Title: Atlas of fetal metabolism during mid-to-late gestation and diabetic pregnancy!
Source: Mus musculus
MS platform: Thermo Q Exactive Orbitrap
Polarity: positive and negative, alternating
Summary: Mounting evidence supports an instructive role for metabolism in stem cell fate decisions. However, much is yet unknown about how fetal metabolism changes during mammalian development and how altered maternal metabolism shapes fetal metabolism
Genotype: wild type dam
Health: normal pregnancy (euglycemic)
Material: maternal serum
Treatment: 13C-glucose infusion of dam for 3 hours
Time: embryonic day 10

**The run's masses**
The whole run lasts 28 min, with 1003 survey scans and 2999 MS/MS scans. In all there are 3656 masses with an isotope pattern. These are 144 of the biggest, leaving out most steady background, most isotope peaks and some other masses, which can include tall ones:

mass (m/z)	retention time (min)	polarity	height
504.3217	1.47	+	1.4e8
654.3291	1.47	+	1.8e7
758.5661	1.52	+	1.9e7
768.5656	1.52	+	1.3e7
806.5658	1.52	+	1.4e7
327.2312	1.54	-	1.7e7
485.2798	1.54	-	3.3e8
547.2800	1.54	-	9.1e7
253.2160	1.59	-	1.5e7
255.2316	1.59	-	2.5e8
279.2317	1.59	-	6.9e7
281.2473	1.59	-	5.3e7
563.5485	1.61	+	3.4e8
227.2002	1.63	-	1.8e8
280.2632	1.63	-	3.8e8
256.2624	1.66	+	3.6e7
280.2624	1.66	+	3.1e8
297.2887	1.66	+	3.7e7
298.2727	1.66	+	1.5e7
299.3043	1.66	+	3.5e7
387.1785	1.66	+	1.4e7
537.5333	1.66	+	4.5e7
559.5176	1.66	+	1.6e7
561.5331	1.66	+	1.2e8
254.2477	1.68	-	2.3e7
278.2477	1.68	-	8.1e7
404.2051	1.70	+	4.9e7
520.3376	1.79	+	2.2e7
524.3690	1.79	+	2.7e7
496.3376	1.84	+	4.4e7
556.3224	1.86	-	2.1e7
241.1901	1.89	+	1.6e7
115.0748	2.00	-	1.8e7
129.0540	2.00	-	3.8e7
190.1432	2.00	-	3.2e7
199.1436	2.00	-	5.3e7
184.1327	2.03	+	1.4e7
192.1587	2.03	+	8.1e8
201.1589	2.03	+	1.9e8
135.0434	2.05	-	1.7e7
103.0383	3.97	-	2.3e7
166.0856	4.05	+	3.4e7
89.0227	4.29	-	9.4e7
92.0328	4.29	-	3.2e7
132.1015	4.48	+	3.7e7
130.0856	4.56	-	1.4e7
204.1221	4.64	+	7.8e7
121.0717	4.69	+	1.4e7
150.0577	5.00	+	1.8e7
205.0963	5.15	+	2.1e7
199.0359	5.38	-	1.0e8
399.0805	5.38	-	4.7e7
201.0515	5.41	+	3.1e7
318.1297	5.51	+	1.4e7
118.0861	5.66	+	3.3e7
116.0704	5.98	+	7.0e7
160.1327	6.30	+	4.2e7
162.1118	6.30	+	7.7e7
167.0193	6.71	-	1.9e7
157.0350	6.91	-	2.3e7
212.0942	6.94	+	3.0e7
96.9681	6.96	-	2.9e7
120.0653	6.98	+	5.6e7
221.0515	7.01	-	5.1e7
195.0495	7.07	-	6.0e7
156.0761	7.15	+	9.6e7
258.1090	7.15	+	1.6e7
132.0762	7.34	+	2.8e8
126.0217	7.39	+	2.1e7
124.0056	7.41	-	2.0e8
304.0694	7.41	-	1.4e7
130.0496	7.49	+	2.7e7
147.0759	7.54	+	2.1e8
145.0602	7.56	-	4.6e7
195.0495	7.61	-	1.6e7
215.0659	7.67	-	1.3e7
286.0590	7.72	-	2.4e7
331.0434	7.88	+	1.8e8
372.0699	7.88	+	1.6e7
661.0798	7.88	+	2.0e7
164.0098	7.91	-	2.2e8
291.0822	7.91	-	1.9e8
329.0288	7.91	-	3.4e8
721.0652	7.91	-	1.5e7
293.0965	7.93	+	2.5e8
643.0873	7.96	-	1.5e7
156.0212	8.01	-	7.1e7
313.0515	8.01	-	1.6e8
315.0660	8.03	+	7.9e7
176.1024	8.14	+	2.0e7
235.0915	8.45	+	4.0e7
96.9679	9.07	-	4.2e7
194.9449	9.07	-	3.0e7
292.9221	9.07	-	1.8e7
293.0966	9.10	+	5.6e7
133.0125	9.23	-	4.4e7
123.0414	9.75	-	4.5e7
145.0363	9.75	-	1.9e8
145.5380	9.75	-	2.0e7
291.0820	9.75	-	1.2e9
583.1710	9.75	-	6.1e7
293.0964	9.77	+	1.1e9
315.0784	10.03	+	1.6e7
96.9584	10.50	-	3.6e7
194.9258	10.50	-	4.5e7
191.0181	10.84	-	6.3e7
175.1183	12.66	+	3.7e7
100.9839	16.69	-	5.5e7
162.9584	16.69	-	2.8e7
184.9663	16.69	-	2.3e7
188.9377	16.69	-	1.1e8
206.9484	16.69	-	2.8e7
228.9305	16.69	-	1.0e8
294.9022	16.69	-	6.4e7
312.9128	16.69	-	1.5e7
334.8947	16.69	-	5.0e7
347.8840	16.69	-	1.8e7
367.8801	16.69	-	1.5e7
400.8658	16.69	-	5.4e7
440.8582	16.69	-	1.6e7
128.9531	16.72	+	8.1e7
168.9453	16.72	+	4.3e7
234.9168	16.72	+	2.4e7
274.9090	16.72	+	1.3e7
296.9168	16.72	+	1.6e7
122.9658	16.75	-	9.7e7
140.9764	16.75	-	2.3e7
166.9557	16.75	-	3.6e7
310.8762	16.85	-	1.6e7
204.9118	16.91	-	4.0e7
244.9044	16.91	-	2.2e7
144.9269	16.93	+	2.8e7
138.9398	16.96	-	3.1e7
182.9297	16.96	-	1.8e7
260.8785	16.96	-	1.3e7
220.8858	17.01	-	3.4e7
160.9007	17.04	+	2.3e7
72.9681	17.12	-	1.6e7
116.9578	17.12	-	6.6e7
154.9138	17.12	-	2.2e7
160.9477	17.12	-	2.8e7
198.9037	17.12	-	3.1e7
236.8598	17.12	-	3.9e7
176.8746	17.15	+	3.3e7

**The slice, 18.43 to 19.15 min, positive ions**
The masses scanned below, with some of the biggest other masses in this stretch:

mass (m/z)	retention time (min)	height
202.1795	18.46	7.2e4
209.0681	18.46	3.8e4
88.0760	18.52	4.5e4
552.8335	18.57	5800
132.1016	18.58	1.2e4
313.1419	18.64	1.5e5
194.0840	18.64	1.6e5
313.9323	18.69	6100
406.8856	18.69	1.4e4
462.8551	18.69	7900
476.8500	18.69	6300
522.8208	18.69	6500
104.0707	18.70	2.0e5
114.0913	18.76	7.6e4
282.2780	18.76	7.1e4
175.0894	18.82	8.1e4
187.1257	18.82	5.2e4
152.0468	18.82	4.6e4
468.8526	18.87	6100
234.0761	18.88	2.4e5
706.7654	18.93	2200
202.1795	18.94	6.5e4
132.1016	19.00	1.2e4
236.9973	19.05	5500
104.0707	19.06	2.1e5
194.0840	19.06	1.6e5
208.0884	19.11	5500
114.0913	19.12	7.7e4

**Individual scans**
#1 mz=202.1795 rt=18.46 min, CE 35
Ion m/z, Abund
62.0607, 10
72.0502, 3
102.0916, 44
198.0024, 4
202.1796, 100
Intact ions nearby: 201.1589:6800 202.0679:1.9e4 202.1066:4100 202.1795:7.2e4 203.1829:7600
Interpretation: [M+H]+ of C11H23NO2, probably 4-Hydroxy-1-(2-hydroxyethyl)-2,2,6,6-tetramethylpiperidine, CC1(C)CC(O)CC(C)(C)N1CCO. Confidence 0.77.
Peak assignments: 62.0607 C2H8NO+; 102.0916 C5H12NO+; 202.1796 C11H24NO2+ precursor
Ranked candidates for C11H23NO2 [M+H]+: 0.77 4-Hydroxy-1-(2-hydroxyethyl)-2,2,6,6-tetramethylpiperidine, CC1(C)CC(O)CC(C)(C)N1CCO; 0.23 none of these

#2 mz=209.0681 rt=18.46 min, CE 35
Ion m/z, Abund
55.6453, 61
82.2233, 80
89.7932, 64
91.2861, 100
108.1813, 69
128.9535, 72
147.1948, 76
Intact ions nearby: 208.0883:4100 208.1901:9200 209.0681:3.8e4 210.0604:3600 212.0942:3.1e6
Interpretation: Ion formula C8H14KN2O2+; adduct and structure open. Another ion of the same compound would help confirm this. Some main peaks are unassigned, so the spectrum may be mixed.

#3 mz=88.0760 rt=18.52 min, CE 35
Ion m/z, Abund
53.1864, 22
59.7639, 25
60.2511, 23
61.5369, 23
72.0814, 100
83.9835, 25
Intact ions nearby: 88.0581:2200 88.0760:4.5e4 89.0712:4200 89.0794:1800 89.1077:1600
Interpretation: Ion formula C4H10NO+; adduct and structure open. Some main peaks are unassigned, so the spectrum may be mixed.

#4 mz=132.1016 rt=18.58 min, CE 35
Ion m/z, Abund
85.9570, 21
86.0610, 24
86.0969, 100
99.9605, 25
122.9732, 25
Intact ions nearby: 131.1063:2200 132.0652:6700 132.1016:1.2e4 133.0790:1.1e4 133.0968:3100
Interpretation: Likely formula C6H13NO2 ([M+H]+, ion C6H14NO2+). Confidence 0.82.
Peak assignments: 86.0610 C4H8NO+ (loss of C2H6O); 86.0969 C5H12N+ (loss of CH2O2)
Ranked candidates for C6H13NO2 [M+H]+: 0.27 Leucine, CC(C)CC(N)C(=O)O; 0.04 Isoleucine, CCC(C)C(N)C(=O)O; 0.69 none of these

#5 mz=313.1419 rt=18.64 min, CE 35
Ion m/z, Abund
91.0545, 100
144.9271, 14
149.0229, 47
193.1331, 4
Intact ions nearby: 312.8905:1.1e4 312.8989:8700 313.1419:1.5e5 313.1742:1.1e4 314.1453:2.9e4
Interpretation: Likely Benzyl butyl phthalate, CCCCOC(=O)c1ccccc1C(=O)OCc1ccccc1 or a close isomer (C19H20O4, [M+H]+). Confidence 0.86. Class: Benzene and substituted derivatives.
Peak assignments: 91.0545 C7H7+; 149.0229 C8H5O3+

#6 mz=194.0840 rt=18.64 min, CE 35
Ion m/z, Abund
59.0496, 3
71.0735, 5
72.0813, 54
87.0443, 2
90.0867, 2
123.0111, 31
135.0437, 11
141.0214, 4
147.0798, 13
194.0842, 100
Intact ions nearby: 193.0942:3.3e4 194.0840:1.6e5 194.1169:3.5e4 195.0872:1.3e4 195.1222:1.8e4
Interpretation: Ion formula probably C7H16NO3S+. Confidence 0.77.
Peak assignments: 59.0496 C3H7O+; 72.0813 C4H10N+; 87.0443 C4H7O2+; 123.0111 C3H7O3S+ (loss of C4H9N); 194.0842 C7H16NO3S+ precursor

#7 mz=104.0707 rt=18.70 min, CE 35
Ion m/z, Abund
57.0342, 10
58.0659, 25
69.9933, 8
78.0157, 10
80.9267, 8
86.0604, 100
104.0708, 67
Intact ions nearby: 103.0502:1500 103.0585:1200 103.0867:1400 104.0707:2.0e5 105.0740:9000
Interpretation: Tentatively 3-aminoisobutanoic acid, CC(CN)C(=O)O (C4H9NO2, [M+H]+). Confidence 0.62.
Peak assignments: 57.0342 C3H5O+ (loss of CH5NO); 58.0659 C3H8N+ (loss of CH2O2); 86.0604 C4H8NO+ (loss of H2O); 104.0708 C4H10NO2+ precursor
Ranked candidates for C4H9NO2 [M+H]+: 0.62 3-aminoisobutanoic acid, CC(CN)C(=O)O; 0.38 none of these

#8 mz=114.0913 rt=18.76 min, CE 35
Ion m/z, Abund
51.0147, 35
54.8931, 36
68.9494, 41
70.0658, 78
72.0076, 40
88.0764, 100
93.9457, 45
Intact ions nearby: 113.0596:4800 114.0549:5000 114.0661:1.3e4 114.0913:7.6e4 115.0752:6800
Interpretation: Ion formula probably C6H12NO+. Some main peaks are unassigned, so the spectrum may be mixed.

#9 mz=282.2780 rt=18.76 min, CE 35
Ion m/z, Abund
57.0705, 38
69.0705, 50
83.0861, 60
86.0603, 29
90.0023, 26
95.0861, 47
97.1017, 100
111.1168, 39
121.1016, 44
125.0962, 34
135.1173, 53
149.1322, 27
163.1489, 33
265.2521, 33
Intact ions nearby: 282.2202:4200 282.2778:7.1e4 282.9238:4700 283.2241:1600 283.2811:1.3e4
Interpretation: Likely formula C18H35NO ([M+H]+, ion C18H36NO+). Confidence 0.71. Class: Fatty Acyls.
Peak assignments: 57.0705 C4H9+; 69.0705 C5H9+; 83.0861 C6H11+; 86.0603 C4H8NO+; 95.0861 C7H11+; 97.1017 C7H13+; 111.1168 C8H15+; 121.1016 C9H13+; 125.0962 C8H13O+; 135.1173 C10H15+; 149.1322 C11H17+; 265.2521 C18H33O+ (loss of NH3)

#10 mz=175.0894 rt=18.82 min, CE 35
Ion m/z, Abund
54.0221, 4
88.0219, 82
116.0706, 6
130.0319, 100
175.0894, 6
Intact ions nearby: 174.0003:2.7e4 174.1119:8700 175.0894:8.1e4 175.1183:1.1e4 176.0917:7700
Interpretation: Tentatively N,N-dimethylmorpholine-4-carbothioamide, CN(C)C(=S)N1CCOCC1 (C7H14N2OS, [M+H]+). Confidence 0.59.
Peak assignments: 88.0219 C3H6NS+ (loss of C4H9NO); 130.0319 C5H8NOS+ (loss of C2H7N); 175.0894 C7H15N2OS+ precursor
Ranked candidates for C7H14N2OS [M+H]+: 0.59 N,N-dimethylmorpholine-4-carbothioamide, CN(C)C(=S)N1CCOCC1; 0.41 none of these

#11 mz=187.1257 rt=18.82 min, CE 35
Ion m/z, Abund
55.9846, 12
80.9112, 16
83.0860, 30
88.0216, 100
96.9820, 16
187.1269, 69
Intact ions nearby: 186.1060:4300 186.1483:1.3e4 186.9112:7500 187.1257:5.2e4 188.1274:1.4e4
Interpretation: Low-mass fragments fit 83.0860 C6H11+. Formula: undetermined. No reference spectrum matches.

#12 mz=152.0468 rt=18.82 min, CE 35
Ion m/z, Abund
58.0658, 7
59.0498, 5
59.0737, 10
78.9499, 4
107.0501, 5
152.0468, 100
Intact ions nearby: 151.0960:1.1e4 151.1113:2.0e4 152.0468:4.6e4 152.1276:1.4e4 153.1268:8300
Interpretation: Ion formula probably C6H11KNO+. Another ion of the same compound would help confirm this. Confidence 0.85.
Peak assignments: 58.0658 C3H8N+ (loss of C3H3KO); 59.0498 C3H7O+ (loss of C3H4KN); 152.0468 C6H11KNO+ precursor

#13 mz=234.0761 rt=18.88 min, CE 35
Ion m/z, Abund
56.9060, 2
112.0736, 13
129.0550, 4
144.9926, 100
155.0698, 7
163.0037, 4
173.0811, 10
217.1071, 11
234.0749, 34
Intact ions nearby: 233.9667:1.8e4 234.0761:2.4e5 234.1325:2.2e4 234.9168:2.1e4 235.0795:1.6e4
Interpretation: Tentatively C[N+](C)(CCO)CCCS(=O)(=O)[O-] (C7H17NO4S, [M+Na]+). Confidence 0.59.
Peak assignments: 112.0736 C4H11NNaO+; 129.0550 C6H9O3+; 144.9926 C3H6NaO3S+ (loss of C4H11NO); 163.0037 C3H8NaO4S+ (loss of C4H9N); 234.0749 C7H17NNaO4S+ precursor
Ranked candidates for C7H17NO4S [M+Na]+: 0.59 C[N+](C)(CCO)CCCS(=O)(=O)[O-]; 0.41 none of these

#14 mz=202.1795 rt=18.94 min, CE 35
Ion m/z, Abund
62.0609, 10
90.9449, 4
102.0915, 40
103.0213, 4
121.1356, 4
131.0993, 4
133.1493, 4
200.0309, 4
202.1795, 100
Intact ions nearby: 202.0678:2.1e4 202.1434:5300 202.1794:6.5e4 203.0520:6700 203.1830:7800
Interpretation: [M+H]+ of C11H23NO2, probably 4-Hydroxy-1-(2-hydroxyethyl)-2,2,6,6-tetramethylpiperidine, CC1(C)CC(O)CC(C)(C)N1CCO. Confidence 0.73.
Peak assignments: 62.0609 C2H8NO+; 102.0915 C5H12NO+; 202.1795 C11H24NO2+ precursor
Ranked candidates for C11H23NO2 [M+H]+: 0.73 4-Hydroxy-1-(2-hydroxyethyl)-2,2,6,6-tetramethylpiperidine, CC1(C)CC(O)CC(C)(C)N1CCO; 0.27 none of these

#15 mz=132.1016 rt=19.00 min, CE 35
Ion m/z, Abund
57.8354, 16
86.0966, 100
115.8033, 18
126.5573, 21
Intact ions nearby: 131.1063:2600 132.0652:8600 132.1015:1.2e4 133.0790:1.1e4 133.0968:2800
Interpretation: Likely formula C6H13NO2 ([M+H]+, ion C6H14NO2+). This scan alone may not settle the call. Confidence 0.76.
Peak assignments: 86.0966 C5H12N+ (loss of CH2O2)
Ranked candidates for C6H13NO2 [M+H]+: 0.25 Isoleucine, CCC(C)C(N)C(=O)O; 0.06 Leucine, CC(C)CC(N)C(=O)O; 0.69 none of these

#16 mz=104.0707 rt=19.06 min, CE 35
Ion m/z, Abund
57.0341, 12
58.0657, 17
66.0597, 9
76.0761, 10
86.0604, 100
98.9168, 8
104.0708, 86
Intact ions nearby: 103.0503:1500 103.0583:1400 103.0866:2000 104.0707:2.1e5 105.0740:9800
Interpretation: Tentatively 3-aminoisobutanoic acid, CC(CN)C(=O)O (C4H9NO2, [M+H]+). Confidence 0.62.
Peak assignments: 57.0341 C3H5O+ (loss of CH5NO); 58.0657 C3H8N+ (loss of CH2O2); 76.0761 C3H10NO+ (loss of CO); 86.0604 C4H8NO+ (loss of H2O); 104.0708 C4H10NO2+ precursor
Ranked candidates for C4H9NO2 [M+H]+: 0.62 3-aminoisobutanoic acid, CC(CN)C(=O)O; 0.38 none of these

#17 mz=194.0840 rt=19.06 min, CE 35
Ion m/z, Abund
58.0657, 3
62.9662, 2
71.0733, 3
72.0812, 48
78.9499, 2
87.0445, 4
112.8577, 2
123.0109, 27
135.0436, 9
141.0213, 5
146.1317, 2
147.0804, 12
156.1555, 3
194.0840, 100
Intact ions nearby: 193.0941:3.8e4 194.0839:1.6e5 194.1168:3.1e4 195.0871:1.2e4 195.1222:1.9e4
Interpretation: Ion formula probably C7H16NO3S+. Confidence 0.77.
Peak assignments: 58.0657 C3H8N+; 72.0812 C4H10N+; 87.0445 C4H7O2+; 123.0109 C3H7O3S+ (loss of C4H9N); 194.0840 C7H16NO3S+ precursor

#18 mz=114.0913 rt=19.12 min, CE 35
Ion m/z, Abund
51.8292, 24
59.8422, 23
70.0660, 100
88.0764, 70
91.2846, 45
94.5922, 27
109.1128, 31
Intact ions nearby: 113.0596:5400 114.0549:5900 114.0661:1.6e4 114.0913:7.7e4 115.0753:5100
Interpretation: Ion formula probably C6H12NO+. Confidence 0.74.
Peak assignments: 70.0660 C4H8N+ (loss of C2H4O); 88.0764 C4H10NO+ (loss of C2H2)
Ranked candidates for C6H11NO [M+H]+: 0.26 2,4,5-trimethyl-2,5-dihydro-1,3-oxazole, CC1=NC(C)OC1C; 0.74 none of these

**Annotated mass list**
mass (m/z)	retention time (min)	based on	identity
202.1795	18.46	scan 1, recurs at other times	likely 4-Hydroxy-1-(2-hydroxyethyl)-2,2,6,6-tetramethylpiperidine, C11H23NO2 [M+H]+, usually a lab contaminant (perhaps background, or a peak's tail)
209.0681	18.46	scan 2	probably C8H14KN2O2+ (the spectrum may be mixed)
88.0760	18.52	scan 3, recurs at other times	probably C4H10NO+ (the spectrum may be mixed) (perhaps background, or a peak's tail)
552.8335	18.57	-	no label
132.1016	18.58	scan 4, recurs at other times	probably C6H13NO2 [M+H]+ (perhaps background, or a peak's tail)
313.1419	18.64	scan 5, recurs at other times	likely Benzyl butyl phthalate or an isomer, C19H20O4 [M+H]+, usually a lab contaminant (perhaps background, or a peak's tail)
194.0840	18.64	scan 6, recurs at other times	tentatively C7H16NO3S+ (perhaps background, or a peak's tail)
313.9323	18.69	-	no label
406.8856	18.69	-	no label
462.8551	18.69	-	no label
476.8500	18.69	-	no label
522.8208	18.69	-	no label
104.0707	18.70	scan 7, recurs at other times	tentatively 3-aminoisobutanoic acid, C4H9NO2 [M+H]+ (perhaps background, or a peak's tail)
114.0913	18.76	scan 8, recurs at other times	tentatively C6H12NO+ (the spectrum may be mixed) (perhaps background, or a peak's tail)
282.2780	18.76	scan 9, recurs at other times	probably C18H35NO [M+H]+ (perhaps background, or a peak's tail)
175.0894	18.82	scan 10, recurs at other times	tentatively N,N-dimethylmorpholine-4-carbothioamide, C7H14N2OS [M+H]+ (perhaps background, or a peak's tail)
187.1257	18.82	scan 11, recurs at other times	no label (perhaps background, or a peak's tail)
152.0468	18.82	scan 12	tentatively C6H11KNO+
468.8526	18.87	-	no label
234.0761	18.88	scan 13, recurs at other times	tentatively C[N+](C)(CCO)CCCS(=O)(=O)[O-], C7H17NO4S [M+Na]+, usually a lab contaminant (perhaps background, or a peak's tail)
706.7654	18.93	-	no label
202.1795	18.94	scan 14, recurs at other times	likely 4-Hydroxy-1-(2-hydroxyethyl)-2,2,6,6-tetramethylpiperidine, C11H23NO2 [M+H]+, usually a lab contaminant (perhaps background, or a peak's tail)
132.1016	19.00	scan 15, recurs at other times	probably C6H13NO2 [M+H]+ (perhaps background, or a peak's tail)
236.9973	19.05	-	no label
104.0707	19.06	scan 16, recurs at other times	tentatively 3-aminoisobutanoic acid, C4H9NO2 [M+H]+ (perhaps background, or a peak's tail)
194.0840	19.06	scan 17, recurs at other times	tentatively C7H16NO3S+ (perhaps background, or a peak's tail)
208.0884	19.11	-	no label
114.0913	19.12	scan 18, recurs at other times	tentatively C6H12NO+ (perhaps background, or a peak's tail)